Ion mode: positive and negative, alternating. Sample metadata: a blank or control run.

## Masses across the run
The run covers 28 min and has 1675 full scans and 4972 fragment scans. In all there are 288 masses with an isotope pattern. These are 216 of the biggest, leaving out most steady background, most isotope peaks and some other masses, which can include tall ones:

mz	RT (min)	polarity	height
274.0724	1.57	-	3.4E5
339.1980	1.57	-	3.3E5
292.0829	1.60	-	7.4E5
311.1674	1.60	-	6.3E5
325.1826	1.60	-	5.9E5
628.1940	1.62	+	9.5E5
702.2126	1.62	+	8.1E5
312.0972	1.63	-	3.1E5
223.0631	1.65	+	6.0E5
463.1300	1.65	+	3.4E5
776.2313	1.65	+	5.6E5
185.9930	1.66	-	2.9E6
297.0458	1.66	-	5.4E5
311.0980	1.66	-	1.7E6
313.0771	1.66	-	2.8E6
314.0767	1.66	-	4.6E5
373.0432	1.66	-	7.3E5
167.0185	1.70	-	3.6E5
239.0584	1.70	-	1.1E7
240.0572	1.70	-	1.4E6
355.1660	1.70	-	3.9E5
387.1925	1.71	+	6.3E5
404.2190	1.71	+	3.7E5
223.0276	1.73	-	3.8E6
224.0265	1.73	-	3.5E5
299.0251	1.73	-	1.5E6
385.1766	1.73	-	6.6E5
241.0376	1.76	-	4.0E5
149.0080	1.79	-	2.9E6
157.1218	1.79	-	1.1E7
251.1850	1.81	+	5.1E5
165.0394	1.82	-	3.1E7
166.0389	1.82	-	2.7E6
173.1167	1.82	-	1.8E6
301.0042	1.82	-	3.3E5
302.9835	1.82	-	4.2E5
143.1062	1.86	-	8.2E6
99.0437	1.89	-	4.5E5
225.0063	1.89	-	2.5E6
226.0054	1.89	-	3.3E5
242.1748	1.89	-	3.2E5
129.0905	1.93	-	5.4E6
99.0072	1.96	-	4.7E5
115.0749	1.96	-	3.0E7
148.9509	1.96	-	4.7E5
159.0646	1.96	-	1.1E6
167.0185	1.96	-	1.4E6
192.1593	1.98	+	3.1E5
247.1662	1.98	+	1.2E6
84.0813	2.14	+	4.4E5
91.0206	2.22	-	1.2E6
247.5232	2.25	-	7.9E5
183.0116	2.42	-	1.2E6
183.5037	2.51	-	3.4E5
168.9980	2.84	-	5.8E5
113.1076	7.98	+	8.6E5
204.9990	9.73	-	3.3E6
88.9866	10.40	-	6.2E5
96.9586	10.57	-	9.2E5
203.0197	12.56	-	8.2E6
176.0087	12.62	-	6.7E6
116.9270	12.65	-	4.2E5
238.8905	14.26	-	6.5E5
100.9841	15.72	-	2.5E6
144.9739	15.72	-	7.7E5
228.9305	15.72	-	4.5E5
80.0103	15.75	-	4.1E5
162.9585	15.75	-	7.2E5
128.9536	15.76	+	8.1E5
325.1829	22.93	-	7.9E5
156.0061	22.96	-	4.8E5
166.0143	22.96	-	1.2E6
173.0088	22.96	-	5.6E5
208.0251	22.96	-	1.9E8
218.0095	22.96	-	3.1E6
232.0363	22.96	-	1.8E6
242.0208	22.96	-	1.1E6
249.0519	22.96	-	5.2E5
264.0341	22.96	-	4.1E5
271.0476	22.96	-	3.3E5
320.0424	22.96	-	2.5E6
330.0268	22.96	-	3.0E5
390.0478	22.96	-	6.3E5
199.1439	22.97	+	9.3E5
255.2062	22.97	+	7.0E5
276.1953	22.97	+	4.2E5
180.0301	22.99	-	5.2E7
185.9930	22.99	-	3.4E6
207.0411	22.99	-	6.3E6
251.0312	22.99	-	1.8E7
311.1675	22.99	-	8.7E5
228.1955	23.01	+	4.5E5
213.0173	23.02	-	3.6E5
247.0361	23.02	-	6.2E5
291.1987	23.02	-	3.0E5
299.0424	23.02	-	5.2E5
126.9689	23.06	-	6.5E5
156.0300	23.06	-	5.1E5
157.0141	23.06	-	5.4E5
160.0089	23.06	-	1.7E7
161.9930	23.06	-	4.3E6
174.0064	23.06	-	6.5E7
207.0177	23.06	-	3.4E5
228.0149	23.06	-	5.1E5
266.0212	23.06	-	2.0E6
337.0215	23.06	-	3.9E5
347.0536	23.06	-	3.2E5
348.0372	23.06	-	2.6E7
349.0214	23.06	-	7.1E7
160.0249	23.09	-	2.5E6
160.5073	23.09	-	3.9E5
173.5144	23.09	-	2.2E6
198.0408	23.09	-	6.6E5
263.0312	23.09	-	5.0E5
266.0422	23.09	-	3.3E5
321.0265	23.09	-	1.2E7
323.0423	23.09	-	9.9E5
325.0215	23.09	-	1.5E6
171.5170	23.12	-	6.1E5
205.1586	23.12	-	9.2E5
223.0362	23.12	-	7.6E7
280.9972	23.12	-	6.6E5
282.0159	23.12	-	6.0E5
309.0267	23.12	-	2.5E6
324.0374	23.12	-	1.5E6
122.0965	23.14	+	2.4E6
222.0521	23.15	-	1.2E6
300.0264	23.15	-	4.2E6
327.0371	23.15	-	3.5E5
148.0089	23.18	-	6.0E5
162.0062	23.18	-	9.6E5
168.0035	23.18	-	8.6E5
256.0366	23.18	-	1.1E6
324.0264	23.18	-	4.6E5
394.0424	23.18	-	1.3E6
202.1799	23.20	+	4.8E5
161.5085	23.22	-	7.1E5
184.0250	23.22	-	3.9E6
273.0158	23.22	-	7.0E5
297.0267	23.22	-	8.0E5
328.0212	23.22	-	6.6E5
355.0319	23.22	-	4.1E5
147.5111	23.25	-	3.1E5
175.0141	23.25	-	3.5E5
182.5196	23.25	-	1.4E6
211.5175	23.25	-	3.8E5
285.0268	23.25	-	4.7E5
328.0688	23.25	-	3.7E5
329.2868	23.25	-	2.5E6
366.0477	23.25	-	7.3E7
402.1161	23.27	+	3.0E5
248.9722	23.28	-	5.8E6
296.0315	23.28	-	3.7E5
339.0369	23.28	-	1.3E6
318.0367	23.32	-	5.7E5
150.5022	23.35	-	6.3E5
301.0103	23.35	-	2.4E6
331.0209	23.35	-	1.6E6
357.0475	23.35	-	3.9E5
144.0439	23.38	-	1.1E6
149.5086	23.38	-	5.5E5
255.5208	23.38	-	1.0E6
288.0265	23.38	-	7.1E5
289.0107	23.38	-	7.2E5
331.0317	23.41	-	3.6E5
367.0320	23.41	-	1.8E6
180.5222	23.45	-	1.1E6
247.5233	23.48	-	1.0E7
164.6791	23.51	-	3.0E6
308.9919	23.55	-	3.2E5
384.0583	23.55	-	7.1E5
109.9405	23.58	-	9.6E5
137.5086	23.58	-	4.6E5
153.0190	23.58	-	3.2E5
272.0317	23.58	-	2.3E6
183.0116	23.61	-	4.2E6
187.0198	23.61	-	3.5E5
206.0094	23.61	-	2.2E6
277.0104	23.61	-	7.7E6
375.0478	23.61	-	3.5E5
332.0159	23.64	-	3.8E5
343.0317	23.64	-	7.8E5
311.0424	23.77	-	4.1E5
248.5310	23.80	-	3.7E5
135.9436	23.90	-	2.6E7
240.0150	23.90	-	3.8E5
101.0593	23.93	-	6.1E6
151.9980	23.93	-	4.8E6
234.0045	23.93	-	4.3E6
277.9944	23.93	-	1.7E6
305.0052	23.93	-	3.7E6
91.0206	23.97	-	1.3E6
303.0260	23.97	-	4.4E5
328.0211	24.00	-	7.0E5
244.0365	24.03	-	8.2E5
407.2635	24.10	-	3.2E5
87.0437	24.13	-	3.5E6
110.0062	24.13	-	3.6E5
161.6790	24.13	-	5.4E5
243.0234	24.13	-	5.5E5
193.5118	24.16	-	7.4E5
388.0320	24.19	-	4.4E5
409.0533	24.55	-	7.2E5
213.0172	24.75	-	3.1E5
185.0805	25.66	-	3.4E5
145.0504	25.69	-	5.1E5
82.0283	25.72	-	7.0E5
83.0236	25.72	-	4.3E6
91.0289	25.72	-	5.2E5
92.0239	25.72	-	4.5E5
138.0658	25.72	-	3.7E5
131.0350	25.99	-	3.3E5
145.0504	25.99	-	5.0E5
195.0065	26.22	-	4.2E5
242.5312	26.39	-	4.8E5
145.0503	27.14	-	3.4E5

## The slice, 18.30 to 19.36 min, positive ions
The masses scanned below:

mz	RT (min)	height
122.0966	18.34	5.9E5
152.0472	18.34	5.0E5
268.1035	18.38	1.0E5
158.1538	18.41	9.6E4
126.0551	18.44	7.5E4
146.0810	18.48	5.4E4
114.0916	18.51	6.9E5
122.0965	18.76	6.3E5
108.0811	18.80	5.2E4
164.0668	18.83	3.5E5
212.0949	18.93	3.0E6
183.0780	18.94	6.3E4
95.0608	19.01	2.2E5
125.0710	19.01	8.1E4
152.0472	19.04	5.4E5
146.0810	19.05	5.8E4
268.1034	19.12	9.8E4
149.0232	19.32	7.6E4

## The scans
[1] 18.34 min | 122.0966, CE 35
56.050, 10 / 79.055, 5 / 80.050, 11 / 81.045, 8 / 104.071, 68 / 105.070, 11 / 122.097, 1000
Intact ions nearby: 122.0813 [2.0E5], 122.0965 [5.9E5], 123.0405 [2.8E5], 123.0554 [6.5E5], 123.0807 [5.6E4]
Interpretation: Composition C8H12N+; not identified further.

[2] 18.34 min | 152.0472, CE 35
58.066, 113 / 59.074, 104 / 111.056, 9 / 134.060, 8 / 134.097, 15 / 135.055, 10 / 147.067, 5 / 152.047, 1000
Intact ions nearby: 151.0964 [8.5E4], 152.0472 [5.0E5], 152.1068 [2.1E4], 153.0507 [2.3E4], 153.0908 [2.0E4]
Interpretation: [M+K]+ of C6H11NO; best candidate, uncertain: Caprolactam, OC1=NCCCCC1. Another ion of the same compound would help confirm this. (p = 0.53).
Assigned peaks:
  m/z 152.047 precursor
  m/z 58.066 C3H8N+ (loss of C3H3KO)

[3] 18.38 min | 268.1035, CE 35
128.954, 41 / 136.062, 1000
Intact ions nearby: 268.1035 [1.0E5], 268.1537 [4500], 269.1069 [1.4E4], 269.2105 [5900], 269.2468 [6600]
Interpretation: Composition C10H14N5O4+; not identified further. A better scan would help confirm this. (p = 0.90).
Candidates for C10H13N5O4 [M+H]+, with the chance of each:
  22% Adenosine, Nc1ncnc2c1ncn2C1OC(CO)C(O)C1O
  4% 2-(hydroxymethyl)-5-(2-imino-1H-purin-9-yl)oxolane-3,4-diol, N=c1nc2c(c[nH]1)ncn2C1OC(CO)C(O)C1O
  3% 2-(6-aminopurin-9-yl)-5-methoxyoxolane-3,4-diol, COC1OC(n2cnc3c(N)ncnc32)C(O)C1O
  3% Nc1nncc2c1ncn2C1OC(CO)C(O)C1O
  68% other

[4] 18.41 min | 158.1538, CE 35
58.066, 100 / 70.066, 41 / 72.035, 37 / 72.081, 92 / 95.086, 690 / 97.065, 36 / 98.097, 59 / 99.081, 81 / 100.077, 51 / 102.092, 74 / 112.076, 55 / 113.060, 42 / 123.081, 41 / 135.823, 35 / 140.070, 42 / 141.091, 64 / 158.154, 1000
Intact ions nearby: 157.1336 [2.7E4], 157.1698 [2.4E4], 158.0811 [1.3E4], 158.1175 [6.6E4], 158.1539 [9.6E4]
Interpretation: C9H20NO+; most likely C9H19NO as [M+H]+. No structure assigned. (p = 0.71).
Assigned peaks:
  m/z 158.154 precursor
  m/z 102.092 C5H12NO+ (loss of C4H8)
  m/z 100.077 C5H10NO+ (loss of C4H10)
  m/z 99.081 C6H11O+ (loss of C3H9N)
  m/z 98.097 C6H12N+ (loss of C3H8O)
  m/z 95.086 C7H11+
  m/z 72.081 C4H10N+ (loss of C5H10O)
  m/z 70.066 C4H8N+ (loss of C5H12O)
  m/z 58.066 C3H8N+

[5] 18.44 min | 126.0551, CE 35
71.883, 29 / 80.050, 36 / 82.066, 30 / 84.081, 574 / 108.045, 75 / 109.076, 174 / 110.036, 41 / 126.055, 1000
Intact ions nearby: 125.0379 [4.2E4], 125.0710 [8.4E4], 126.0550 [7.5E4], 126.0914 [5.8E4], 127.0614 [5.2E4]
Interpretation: C6H8NO2+; most likely C6H7NO2 as [M+H]+. No structure assigned. The spectrum may be mixed.

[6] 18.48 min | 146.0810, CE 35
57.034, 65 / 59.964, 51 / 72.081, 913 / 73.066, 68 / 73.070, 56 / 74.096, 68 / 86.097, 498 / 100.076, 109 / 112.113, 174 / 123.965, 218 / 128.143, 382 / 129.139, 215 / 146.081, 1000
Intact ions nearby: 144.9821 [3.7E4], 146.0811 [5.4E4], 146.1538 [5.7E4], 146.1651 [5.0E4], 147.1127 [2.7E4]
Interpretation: C6H12NO3+; most likely C6H11NO3 as [M+H]+. No structure assigned. (p = 0.79) The spectrum may be mixed.
Assigned peaks:
  m/z 146.081 precursor
  m/z 100.076 C5H10NO+ (loss of CH2O2)
  m/z 74.096 C4H12N+ (loss of C2O3)
  m/z 73.066 C4H9O+ (loss of C2H3NO2)
  m/z 72.081 C4H10N+ (loss of C2H2O3)
  m/z 57.034 C3H5O+ (loss of C3H7NO2)

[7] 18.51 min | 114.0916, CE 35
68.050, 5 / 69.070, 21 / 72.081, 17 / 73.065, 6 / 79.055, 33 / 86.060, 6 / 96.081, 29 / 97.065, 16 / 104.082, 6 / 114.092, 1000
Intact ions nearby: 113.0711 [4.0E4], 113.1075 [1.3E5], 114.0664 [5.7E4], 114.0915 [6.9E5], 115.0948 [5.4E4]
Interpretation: C6H11NO, seen as [M+H]+. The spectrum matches Caprolactam, N1CCCCCC1=O (MSI level 2). Could also be Cyclohexanone oxime (ON=C1CCCCC1).
Assigned peaks:
  m/z 114.092 precursor
  m/z 97.065 C6H9O+ (loss of NH3)
  m/z 96.081 C6H10N+ (loss of H2O)
  m/z 79.055 C6H7+ (loss of H2O + NH3)
  m/z 72.081 C4H10N+ (loss of C2H2O)
  m/z 69.070 C5H9+ (loss of CH3NO)
  m/z 68.050 C4H6N+ (loss of C2H6O)

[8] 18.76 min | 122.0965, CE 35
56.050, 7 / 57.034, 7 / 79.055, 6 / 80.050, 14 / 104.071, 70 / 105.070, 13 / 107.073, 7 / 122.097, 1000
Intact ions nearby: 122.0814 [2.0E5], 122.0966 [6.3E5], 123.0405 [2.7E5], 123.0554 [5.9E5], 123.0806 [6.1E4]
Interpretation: Composition C8H12N+; not identified further.

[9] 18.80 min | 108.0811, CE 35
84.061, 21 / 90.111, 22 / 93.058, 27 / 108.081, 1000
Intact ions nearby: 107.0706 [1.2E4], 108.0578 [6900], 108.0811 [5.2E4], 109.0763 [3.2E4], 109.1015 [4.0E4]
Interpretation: C7H10N+; most likely C7H9N as [M+H]+. No structure assigned.

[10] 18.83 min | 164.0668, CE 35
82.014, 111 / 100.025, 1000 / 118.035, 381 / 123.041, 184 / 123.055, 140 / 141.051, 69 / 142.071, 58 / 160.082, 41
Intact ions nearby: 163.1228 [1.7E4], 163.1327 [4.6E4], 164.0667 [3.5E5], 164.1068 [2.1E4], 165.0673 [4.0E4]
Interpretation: Probably not a sample metabolite as such: magnesium adduct ion, MgC6H10N3O+. (p = 0.56)

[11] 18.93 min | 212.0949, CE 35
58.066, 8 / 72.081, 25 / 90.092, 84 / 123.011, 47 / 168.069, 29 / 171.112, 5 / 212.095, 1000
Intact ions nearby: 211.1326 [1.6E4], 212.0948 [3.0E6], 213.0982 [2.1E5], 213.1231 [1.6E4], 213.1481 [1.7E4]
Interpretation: Composition C7H18NO4S+; not identified further. (p = 1.00). Likely class: Organic sulfonic acids and derivatives.
Assigned peaks:
  m/z 212.095 precursor
  m/z 168.069 C5H14NO3S+ (loss of C2H4O)
  m/z 123.011 C3H7O3S+ (loss of C4H11NO)
  m/z 90.092 C4H12NO+
  m/z 72.081 C4H10N+
  m/z 58.066 C3H8N+

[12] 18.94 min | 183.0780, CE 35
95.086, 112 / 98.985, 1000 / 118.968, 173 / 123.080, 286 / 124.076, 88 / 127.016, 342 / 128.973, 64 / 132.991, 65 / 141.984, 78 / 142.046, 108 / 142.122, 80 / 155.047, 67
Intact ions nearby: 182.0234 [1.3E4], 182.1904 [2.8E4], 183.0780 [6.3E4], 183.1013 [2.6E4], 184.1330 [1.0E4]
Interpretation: [M+H]+ of C6H15O4P; a weak lead is Triethyl phosphate, CCOP(=O)(OCC)OCC or something close to it. (p = 0.63).
Candidates for C6H15O4P [M+H]+, with the chance of each:
  37% Triethyl phosphate, CCOP(=O)(OCC)OCC
  63% other
Assigned peaks:
  m/z 155.047 C4H12O4P+ (loss of C2H4)
  m/z 127.016 C2H8O4P+ (loss of C4H8)
  m/z 98.985 H4O4P+ (loss of C6H12)

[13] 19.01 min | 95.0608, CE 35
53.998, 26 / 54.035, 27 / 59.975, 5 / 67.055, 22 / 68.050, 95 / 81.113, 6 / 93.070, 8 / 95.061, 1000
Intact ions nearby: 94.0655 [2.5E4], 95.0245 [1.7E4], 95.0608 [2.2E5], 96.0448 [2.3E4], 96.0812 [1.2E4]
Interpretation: C5H7N2+; most likely C5H6N2 as [M+H]+. No structure assigned. (p = 0.89).
Candidates for C5H6N2 [M+H]+, with the chance of each:
  15% Glutaronitrile, N#CCCCC#N
  7% 2-methylpyrazine, Cc1cnccn1
  78% other
Assigned peaks:
  m/z 95.061 precursor
  m/z 68.050 C4H6N+ (loss of HCN)
  m/z 54.035 C3H4N+ (loss of C2H3N)

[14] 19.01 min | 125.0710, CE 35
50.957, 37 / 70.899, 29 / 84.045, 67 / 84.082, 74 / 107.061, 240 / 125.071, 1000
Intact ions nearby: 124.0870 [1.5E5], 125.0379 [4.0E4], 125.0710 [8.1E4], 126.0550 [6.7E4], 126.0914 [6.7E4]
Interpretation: C6H9N2O+; most likely C6H8N2O as [M+H]+. No structure assigned. (p = 0.80) The spectrum may be mixed.
Candidates for C6H8N2O [M+H]+, with the chance of each:
  28% 1H-1,4-diazepin-6-ylmethanol, OCC1=CNC=CN=C1
  9% 4-aminopyridine-3-methanol, Nc1ccncc1CO
  63% other
Assigned peaks:
  m/z 125.071 precursor
  m/z 107.061 C6H7N2+ (loss of H2O)
  m/z 84.045 C4H6NO+ (loss of C2H3N)

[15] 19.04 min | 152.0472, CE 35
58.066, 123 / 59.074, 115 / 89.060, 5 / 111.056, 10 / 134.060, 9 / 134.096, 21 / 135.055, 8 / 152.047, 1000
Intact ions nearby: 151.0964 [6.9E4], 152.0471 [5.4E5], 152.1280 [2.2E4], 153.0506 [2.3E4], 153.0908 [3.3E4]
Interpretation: [M+K]+ of C6H11NO; best candidate, uncertain: Caprolactam, OC1=NCCCCC1. Another ion of the same compound would help confirm this. (p = 0.51).
Assigned peaks:
  m/z 152.047 precursor
  m/z 58.066 C3H8N+ (loss of C3H3KO)

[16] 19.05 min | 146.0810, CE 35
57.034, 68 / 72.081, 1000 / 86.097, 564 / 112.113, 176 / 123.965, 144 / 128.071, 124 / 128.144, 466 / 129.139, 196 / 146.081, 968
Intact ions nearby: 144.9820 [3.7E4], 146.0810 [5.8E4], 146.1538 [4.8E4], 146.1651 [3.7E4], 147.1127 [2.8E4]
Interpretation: C6H12NO3+; most likely C6H11NO3 as [M+H]+. No structure assigned. (p = 0.81) The spectrum may be mixed.
Assigned peaks:
  m/z 146.081 precursor
  m/z 128.071 C6H10NO2+ (loss of H2O)
  m/z 72.081 C4H10N+ (loss of C2H2O3)
  m/z 57.034 C3H5O+ (loss of C3H7NO2)

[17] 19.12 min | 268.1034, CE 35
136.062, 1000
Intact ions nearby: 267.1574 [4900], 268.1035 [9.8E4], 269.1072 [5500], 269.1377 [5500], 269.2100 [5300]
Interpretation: Composition C10H14N5O4+; not identified further. A better scan would help confirm this. (p = 0.96).
Candidates for C10H13N5O4 [M+H]+, with the chance of each:
  25% Adenosine, Nc1ncnc2c1ncn2C1OC(CO)C(O)C1O
  3% 2-(hydroxymethyl)-5-(2-imino-1H-purin-9-yl)oxolane-3,4-diol, N=c1nc2c(c[nH]1)ncn2C1OC(CO)C(O)C1O
  72% other

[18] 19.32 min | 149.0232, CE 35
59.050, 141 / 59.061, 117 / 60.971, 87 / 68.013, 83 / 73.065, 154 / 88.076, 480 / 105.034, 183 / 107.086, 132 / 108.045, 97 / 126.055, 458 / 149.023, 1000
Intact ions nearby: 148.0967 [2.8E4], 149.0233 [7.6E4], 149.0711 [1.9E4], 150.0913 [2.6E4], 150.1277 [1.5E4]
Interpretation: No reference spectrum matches. No confident formula. Mass differences fit CO2 to 105.034. By mass alone: 68.013 C3H2NO+.

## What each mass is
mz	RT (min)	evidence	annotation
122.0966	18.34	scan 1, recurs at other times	probably C8H12N+ (perhaps background, or a peak's tail)
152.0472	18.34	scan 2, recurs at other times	tentatively Caprolactam, C6H11NO [M+K]+, usually a lab contaminant (perhaps background, or a peak's tail)
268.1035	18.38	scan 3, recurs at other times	probably C10H14N5O4+ (perhaps background, or a peak's tail)
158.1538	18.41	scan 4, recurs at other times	probably C9H19NO [M+H]+ (perhaps background, or a peak's tail)
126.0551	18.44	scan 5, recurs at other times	probably C6H7NO2 [M+H]+ (the spectrum may be mixed) (perhaps background, or a peak's tail)
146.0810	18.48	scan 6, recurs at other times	probably C6H11NO3 [M+H]+ (the spectrum may be mixed) (perhaps background, or a peak's tail)
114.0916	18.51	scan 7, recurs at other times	putatively Caprolactam or an isomer, C6H11NO [M+H]+, usually a lab contaminant (perhaps background, or a peak's tail)
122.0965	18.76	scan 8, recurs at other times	probably C8H12N+ (perhaps background, or a peak's tail)
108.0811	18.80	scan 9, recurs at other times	probably C7H9N [M+H]+ (perhaps background, or a peak's tail)
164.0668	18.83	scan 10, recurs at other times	probably a magnesium adduct ion (perhaps background, or a peak's tail)
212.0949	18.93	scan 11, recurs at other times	C7H18NO4S+ (perhaps background, or a peak's tail)
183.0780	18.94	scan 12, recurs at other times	tentatively Triethyl phosphate or an isomer, C6H15O4P [M+H]+, usually a lab contaminant (perhaps background, or a peak's tail)
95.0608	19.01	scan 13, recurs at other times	probably C5H6N2 [M+H]+ (perhaps background, or a peak's tail)
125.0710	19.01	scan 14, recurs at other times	probably C6H8N2O [M+H]+ (the spectrum may be mixed) (perhaps background, or a peak's tail)
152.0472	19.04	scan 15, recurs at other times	tentatively Caprolactam, C6H11NO [M+K]+, usually a lab contaminant (perhaps background, or a peak's tail)
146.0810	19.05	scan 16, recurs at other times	probably C6H11NO3 [M+H]+ (the spectrum may be mixed) (perhaps background, or a peak's tail)
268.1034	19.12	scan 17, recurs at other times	probably C10H14N5O4+ (perhaps background, or a peak's tail)
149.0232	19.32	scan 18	not assigned